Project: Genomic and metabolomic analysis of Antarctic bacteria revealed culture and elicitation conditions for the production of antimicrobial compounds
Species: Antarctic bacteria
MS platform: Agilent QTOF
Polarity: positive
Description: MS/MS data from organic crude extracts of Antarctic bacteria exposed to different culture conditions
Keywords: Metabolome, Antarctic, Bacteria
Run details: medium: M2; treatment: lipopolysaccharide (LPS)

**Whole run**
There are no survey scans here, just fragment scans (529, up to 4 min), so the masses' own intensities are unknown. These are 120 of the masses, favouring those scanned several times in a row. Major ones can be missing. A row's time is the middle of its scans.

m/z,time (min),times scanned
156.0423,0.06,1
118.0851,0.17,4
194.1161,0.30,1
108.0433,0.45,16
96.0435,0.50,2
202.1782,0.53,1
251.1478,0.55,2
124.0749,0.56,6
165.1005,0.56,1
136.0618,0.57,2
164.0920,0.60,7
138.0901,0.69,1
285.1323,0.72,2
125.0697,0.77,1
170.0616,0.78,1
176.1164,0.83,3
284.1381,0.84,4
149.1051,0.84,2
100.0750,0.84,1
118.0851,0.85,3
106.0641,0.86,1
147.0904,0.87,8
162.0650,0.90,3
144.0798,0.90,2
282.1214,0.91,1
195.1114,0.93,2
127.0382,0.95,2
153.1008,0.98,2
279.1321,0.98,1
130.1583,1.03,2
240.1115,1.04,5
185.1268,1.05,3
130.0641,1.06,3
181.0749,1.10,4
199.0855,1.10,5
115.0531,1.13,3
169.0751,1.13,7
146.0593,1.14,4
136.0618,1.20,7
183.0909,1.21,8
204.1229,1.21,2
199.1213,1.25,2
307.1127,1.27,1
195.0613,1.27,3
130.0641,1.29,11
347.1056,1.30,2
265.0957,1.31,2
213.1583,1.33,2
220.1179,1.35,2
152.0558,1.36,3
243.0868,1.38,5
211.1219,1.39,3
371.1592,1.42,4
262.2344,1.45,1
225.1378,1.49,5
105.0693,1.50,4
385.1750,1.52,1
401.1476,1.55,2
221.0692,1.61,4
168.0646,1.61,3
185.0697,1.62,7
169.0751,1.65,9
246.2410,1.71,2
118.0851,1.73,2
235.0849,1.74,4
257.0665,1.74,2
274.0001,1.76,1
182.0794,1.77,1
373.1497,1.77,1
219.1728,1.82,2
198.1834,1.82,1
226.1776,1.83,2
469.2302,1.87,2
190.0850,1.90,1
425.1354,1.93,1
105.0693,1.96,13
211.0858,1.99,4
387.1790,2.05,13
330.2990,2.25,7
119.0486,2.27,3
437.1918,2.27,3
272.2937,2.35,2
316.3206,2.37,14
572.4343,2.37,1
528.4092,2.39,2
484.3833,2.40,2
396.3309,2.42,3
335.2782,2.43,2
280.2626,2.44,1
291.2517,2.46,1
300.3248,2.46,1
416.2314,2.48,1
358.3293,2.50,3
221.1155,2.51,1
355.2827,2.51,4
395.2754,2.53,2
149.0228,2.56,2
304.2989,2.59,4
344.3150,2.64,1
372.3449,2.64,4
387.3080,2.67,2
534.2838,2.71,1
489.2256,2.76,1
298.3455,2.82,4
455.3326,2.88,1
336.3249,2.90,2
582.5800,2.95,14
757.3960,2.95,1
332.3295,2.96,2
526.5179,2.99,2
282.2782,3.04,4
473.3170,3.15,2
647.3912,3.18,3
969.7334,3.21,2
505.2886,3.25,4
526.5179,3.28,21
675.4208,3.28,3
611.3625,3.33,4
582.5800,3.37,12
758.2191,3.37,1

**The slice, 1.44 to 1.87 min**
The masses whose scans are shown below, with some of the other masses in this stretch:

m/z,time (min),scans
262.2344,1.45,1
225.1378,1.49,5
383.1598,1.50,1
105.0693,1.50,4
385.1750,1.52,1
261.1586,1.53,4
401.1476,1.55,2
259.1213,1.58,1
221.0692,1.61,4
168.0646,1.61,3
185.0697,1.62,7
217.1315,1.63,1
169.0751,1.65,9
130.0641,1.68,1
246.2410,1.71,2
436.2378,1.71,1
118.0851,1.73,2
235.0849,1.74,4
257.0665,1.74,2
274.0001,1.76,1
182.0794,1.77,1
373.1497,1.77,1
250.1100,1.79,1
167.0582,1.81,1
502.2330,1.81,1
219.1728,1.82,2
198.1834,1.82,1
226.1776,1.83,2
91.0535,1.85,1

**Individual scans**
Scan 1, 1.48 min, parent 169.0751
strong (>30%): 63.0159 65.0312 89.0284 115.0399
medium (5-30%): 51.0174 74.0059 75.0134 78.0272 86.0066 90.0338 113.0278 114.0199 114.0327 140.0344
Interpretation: The ion is C11H9N2+. A better scan would help confirm this. Some main peaks are unassigned, so the spectrum may be mixed.

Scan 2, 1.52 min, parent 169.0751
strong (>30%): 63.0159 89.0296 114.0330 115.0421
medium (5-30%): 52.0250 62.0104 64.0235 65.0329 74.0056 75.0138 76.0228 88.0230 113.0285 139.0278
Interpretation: The ion is C11H9N2+. A better scan would help confirm this. Some main peaks are unassigned, so the spectrum may be mixed.

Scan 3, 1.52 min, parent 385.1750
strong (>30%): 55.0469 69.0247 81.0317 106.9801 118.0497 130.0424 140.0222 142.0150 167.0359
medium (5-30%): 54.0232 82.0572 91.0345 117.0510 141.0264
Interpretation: Best ion formula, uncertain: C21H25N2O5+. Estimated probability 0.60.
Peak formulas, by exact mass: 81.0317 = C5H5O+; 118.0497 = C4H8NO3+

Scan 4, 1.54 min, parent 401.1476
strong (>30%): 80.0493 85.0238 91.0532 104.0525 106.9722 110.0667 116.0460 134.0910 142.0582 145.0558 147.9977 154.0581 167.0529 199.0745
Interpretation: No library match. Formula: undetermined.

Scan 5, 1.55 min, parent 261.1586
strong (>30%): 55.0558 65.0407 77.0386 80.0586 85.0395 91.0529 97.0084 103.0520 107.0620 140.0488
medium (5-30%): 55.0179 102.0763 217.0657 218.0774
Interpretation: Best ion formula, uncertain: C15H21N2O2+. A better scan would help confirm this. Some main peaks are unassigned, so the spectrum may be mixed.

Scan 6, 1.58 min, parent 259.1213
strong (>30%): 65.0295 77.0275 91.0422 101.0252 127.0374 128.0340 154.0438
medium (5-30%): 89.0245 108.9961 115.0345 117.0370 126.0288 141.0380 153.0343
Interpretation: The ion is C18H15N2+. A better scan would help confirm this. Some main peaks are unassigned, so the spectrum may be mixed.

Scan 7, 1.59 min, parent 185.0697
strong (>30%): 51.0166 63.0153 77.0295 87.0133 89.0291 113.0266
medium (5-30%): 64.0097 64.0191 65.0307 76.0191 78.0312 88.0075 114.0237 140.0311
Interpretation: The ion is C11H9N2O+. A better scan would help confirm this. Some main peaks are unassigned, so the spectrum may be mixed.

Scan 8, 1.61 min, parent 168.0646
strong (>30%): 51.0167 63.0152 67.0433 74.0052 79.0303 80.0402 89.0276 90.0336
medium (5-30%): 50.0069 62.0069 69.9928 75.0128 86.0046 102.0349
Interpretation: Best ion formula, uncertain: C8H10NO3+. Some main peaks are unassigned, so the spectrum may be mixed.

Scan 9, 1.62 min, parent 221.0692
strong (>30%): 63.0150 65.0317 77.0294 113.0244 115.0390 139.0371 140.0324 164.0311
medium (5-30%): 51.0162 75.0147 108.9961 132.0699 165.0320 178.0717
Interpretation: The ion is C14H9N2O+. A better scan would help confirm this. Some main peaks are unassigned, so the spectrum may be mixed.

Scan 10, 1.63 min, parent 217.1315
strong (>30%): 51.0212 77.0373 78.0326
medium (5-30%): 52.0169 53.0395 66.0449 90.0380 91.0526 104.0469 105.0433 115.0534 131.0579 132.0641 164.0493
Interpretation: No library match. Tentative formulas, best first: C13H17N2O+, score 0.37. Fragments with one fitting formula: 53.0395 C4H5+, 52.0169 C3H2N+.

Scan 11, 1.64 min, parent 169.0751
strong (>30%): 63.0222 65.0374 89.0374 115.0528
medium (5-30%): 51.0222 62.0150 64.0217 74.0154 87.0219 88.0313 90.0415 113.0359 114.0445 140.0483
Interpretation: [M+H]+ of C11H8N2; best candidate, uncertain: Norharman, c1ccc2c(c1)[nH]c1cnccc12. Estimated probability 0.52.
Peak formulas, by exact mass: 51.0222 = C4H3+; 63.0222 = C5H3+; 65.0374 = C5H5+; 89.0374 = C7H5+ loss of C4H4N2; 115.0528 = C9H7+ loss of C2H2N2; 140.0483 = C10H6N+ loss of CH3N
Ranked candidates for C11H8N2 [M+H]+: Norharman, c1ccc2c(c1)[nH]c1cnccc12: 0.52; C1=Cc2c[nH]c3cccc(c23)C=N1: 0.04; none of these: 0.44

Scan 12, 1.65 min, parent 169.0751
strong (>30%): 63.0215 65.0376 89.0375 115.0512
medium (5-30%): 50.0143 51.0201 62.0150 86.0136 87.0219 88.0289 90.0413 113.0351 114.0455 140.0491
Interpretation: [M+H]+ of C11H8N2; best candidate, uncertain: Norharman, c1ccc2c(c1)[nH]c1cnccc12. Estimated probability 0.53.
Peak formulas, by exact mass: 63.0215 = C5H3+; 65.0376 = C5H5+; 89.0375 = C7H5+ loss of C4H4N2; 140.0491 = C10H6N+ loss of CH3N
Ranked candidates for C11H8N2 [M+H]+: Norharman, c1ccc2c(c1)[nH]c1cnccc12: 0.53; C1=Cc2c[nH]c3cccc(c23)C=N1: 0.04; none of these: 0.43

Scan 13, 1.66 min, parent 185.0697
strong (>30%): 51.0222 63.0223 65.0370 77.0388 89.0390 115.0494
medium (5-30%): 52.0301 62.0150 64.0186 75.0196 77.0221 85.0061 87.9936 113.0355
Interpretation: Likely formula C11H8N2O ([M+H]+, ion C11H9N2O+). Estimated probability 0.84.
Peak formulas, by exact mass: 51.0222 = C4H3+; 63.0223 = C5H3+; 64.0186 = C4H2N+; 65.0370 = C5H5+; 77.0388 = C6H5+; 89.0390 = C7H5+ loss of C4H4N2O

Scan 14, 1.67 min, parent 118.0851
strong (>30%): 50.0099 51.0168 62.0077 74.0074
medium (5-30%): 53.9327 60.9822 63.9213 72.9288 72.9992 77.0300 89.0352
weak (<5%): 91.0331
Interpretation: The ion is C5H12NO2+. A better scan would help confirm this. Some main peaks are unassigned, so the spectrum may be mixed.

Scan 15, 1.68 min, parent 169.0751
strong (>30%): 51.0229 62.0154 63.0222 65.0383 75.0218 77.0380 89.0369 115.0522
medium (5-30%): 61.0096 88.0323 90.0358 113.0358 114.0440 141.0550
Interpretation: [M+H]+ of C11H8N2; best candidate, uncertain: Norharman, c1ccc2c(c1)[nH]c1cnccc12. Estimated probability 0.52.
Peak formulas, by exact mass: 51.0229 = C4H3+; 63.0222 = C5H3+; 65.0383 = C5H5+; 77.0380 = C6H5+ loss of C5H4N2; 89.0369 = C7H5+ loss of C4H4N2
Ranked candidates for C11H8N2 [M+H]+: Norharman, c1ccc2c(c1)[nH]c1cnccc12: 0.52; C1=Cc2c[nH]c3cccc(c23)C=N1: 0.04; none of these: 0.44

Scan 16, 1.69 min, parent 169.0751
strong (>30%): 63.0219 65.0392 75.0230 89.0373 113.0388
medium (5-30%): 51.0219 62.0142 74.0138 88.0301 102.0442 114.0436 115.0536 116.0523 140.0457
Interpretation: [M+H]+ of C11H8N2; best candidate, uncertain: Norharman, c1ccc2c(c1)[nH]c1cnccc12. Estimated probability 0.52.
Peak formulas, by exact mass: 51.0219 = C4H3+; 63.0219 = C5H3+; 65.0392 = C5H5+; 89.0373 = C7H5+ loss of C4H4N2; 113.0388 = C9H5+ loss of C2H4N2; 115.0536 = C9H7+ loss of C2H2N2
Ranked candidates for C11H8N2 [M+H]+: Norharman, c1ccc2c(c1)[nH]c1cnccc12: 0.52; C1=Cc2c[nH]c3cccc(c23)C=N1: 0.04; none of these: 0.44

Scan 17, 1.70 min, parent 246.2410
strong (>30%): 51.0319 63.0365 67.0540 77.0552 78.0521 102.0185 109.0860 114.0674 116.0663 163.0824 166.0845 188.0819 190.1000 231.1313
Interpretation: Best ion formula, uncertain: C14H32NO2+. A better scan would help confirm this. Some main peaks are unassigned, so the spectrum may be mixed.

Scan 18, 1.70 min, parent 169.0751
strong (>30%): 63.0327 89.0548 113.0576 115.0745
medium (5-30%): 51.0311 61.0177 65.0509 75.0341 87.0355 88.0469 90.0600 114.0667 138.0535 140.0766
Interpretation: The ion is C11H9N2+. A better scan would help confirm this. Some main peaks are unassigned, so the spectrum may be mixed.

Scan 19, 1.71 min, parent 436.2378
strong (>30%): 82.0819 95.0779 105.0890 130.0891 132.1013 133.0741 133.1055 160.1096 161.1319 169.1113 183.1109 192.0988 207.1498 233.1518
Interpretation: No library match. Formula: undetermined. Fragments with one fitting formula: 105.0890 C5H13O2+.

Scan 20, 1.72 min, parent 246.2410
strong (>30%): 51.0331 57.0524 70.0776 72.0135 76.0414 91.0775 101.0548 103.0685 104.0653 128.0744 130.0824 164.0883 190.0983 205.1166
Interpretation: Best ion formula, uncertain: C14H32NO2+. A better scan would help confirm this. Some main peaks are unassigned, so the spectrum may be mixed.

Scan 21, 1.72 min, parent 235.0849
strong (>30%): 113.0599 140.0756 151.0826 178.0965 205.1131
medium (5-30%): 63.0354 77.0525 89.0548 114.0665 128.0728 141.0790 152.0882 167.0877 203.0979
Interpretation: The ion is C15H11N2O+. A better scan would help confirm this. Some main peaks are unassigned, so the spectrum may be mixed.

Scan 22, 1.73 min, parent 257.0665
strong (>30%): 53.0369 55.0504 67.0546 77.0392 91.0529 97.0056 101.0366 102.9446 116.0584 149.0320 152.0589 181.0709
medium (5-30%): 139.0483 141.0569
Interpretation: The ion is C15H10N2NaO+. This ion alone may not settle the call.

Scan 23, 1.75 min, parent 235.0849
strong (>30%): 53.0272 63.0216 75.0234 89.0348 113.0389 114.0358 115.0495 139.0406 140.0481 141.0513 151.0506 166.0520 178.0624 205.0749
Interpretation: Likely formula C15H10N2O ([M+H]+, ion C15H11N2O+). A better scan would help confirm this. Estimated probability 0.87.
Peak formulas, by exact mass: 63.0216 = C5H3+; 113.0389 = C9H5+; 140.0481 = C10H6N+ loss of C5H5NO; 205.0749 = C14H9N2+ loss of CH2O
Ranked candidates for C15H10N2O [M+H]+: Cc1cc(=O)c2nccc3c4ccccc4n1c23: 0.14; none of these: 0.86

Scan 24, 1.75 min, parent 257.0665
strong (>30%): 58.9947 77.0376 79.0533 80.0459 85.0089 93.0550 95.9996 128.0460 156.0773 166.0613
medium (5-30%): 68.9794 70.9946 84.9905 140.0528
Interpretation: Comes out with scan 23, and the two masses fit one molecule, C15H10N2O, as [M+H]+ there and [M+Na]+ here. So this ion is probably C15H10N2NaO+.

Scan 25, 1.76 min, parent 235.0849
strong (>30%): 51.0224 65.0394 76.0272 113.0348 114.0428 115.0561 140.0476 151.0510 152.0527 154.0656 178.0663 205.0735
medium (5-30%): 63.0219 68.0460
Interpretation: The ion is C15H11N2O+. A better scan would help confirm this. Some main peaks are unassigned, so the spectrum may be mixed.

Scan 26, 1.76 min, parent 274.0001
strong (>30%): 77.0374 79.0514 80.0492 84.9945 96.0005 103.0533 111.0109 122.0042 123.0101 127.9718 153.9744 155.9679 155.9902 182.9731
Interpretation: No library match. Formula: undetermined.

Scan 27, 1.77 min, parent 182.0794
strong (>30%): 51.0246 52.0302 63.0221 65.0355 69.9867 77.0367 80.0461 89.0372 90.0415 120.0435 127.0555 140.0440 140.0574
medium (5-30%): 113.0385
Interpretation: Best ion formula, uncertain: C9H12NO3+. A better scan would help confirm this. Some main peaks are unassigned, so the spectrum may be mixed.

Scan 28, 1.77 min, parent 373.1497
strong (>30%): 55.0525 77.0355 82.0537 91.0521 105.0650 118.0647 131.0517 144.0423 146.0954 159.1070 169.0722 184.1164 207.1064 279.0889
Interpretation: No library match. Formula: undetermined. Fragments with one fitting formula: 55.0525 C4H7+.

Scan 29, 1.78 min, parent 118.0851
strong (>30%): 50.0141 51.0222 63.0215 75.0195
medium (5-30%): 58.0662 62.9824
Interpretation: The ion is C5H12NO2+. A better scan would help confirm this.

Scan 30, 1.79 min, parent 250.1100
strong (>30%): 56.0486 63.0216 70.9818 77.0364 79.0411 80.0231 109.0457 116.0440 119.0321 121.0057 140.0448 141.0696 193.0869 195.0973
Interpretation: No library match. Formula: undetermined. Fragments with one fitting formula: 141.0696 C11H9+, 56.0486 C3H6N+.

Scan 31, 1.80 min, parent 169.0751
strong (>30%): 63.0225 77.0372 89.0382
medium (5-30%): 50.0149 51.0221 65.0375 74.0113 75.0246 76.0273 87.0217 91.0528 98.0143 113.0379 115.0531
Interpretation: [M+H]+ of C11H8N2; best candidate, uncertain: Norharman, c1ccc2c(c1)[nH]c1cnccc12. Estimated probability 0.51.
Peak formulas, by exact mass: 51.0221 = C4H3+; 63.0225 = C5H3+; 65.0375 = C5H5+; 77.0372 = C6H5+ loss of C5H4N2; 89.0382 = C7H5+ loss of C4H4N2; 91.0528 = C7H7+ loss of C4H2N2; 113.0379 = C9H5+ loss of C2H4N2; 115.0531 = C9H7+ loss of C2H2N2
Ranked candidates for C11H8N2 [M+H]+: Norharman, c1ccc2c(c1)[nH]c1cnccc12: 0.51; C1=Cc2c[nH]c3cccc(c23)C=N1: 0.04; none of these: 0.45

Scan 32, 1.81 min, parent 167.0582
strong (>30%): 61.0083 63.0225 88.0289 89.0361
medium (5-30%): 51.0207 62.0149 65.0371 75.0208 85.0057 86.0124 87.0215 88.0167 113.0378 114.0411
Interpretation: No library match. Formula: undetermined.

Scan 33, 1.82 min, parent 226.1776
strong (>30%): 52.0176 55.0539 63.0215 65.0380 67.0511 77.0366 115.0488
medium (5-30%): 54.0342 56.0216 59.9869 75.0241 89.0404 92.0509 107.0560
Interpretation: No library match. Formula: undetermined. Fragments with one fitting formula: 55.0539 C4H7+, 52.0176 C3H2N+.

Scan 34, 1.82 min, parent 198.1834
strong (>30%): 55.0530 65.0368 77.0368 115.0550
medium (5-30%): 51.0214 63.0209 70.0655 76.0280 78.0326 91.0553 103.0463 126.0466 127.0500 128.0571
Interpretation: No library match. Formula: undetermined. Fragments with one fitting formula: 55.0530 C4H7+.

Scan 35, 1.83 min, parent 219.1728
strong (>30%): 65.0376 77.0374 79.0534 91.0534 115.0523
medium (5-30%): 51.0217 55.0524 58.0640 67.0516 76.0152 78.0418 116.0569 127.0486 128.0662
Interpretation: The ion is C15H23O+. A better scan would help confirm this. Estimated probability 0.95.
Peak formulas, by exact mass: 51.0217 = C4H3+; 65.0376 = C5H5+; 77.0374 = C6H5+; 79.0534 = C6H7+; 91.0534 = C7H7+; 115.0523 = C9H7+

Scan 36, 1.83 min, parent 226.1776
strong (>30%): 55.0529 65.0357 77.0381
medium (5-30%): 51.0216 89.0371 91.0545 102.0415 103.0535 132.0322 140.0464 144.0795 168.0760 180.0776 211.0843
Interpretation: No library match. Formula: undetermined. Fragments with one fitting formula: 55.0529 C4H7+.

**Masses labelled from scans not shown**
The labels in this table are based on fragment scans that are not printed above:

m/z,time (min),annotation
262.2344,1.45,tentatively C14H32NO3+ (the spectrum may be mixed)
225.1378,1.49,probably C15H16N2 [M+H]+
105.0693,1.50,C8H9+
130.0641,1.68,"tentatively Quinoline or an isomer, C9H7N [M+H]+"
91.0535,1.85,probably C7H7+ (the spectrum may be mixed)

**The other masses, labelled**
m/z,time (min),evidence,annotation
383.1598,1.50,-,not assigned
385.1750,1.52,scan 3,tentatively C21H25N2O5+
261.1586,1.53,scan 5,tentatively C15H21N2O2+ (the spectrum may be mixed)
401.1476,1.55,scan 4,not assigned
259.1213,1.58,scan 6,probably C18H15N2+ (the spectrum may be mixed)
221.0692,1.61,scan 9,probably C14H9N2O+ (the spectrum may be mixed)
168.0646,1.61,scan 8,tentatively C8H10NO3+ (the spectrum may be mixed)
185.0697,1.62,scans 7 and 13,probably C11H8N2O [M+H]+
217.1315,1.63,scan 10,not assigned
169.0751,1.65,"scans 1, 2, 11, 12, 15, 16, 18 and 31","tentatively Norharman, C11H8N2 [M+H]+"
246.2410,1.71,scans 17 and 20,tentatively C14H32NO2+ (the spectrum may be mixed)
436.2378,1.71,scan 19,not assigned
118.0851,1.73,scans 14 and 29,probably C5H12NO2+ (the spectrum may be mixed)
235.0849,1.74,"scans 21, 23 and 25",probably C15H10N2O [M+H]+
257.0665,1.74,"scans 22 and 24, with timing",probably [M+Na]+ of the molecule that gives 235.0849 (C15H10N2O)
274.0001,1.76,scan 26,not assigned
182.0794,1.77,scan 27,tentatively C9H12NO3+ (the spectrum may be mixed)
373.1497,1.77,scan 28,not assigned
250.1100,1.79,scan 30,not assigned
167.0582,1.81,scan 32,not assigned
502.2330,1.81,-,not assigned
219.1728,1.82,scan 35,probably C15H23O+
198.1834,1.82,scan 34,not assigned
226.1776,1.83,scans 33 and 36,not assigned

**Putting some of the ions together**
- At 1.74 min, 2 masses probably come from one molecule, C15H10N2O: 235.0849 [M+H]+ and 257.0665 [M+Na]+.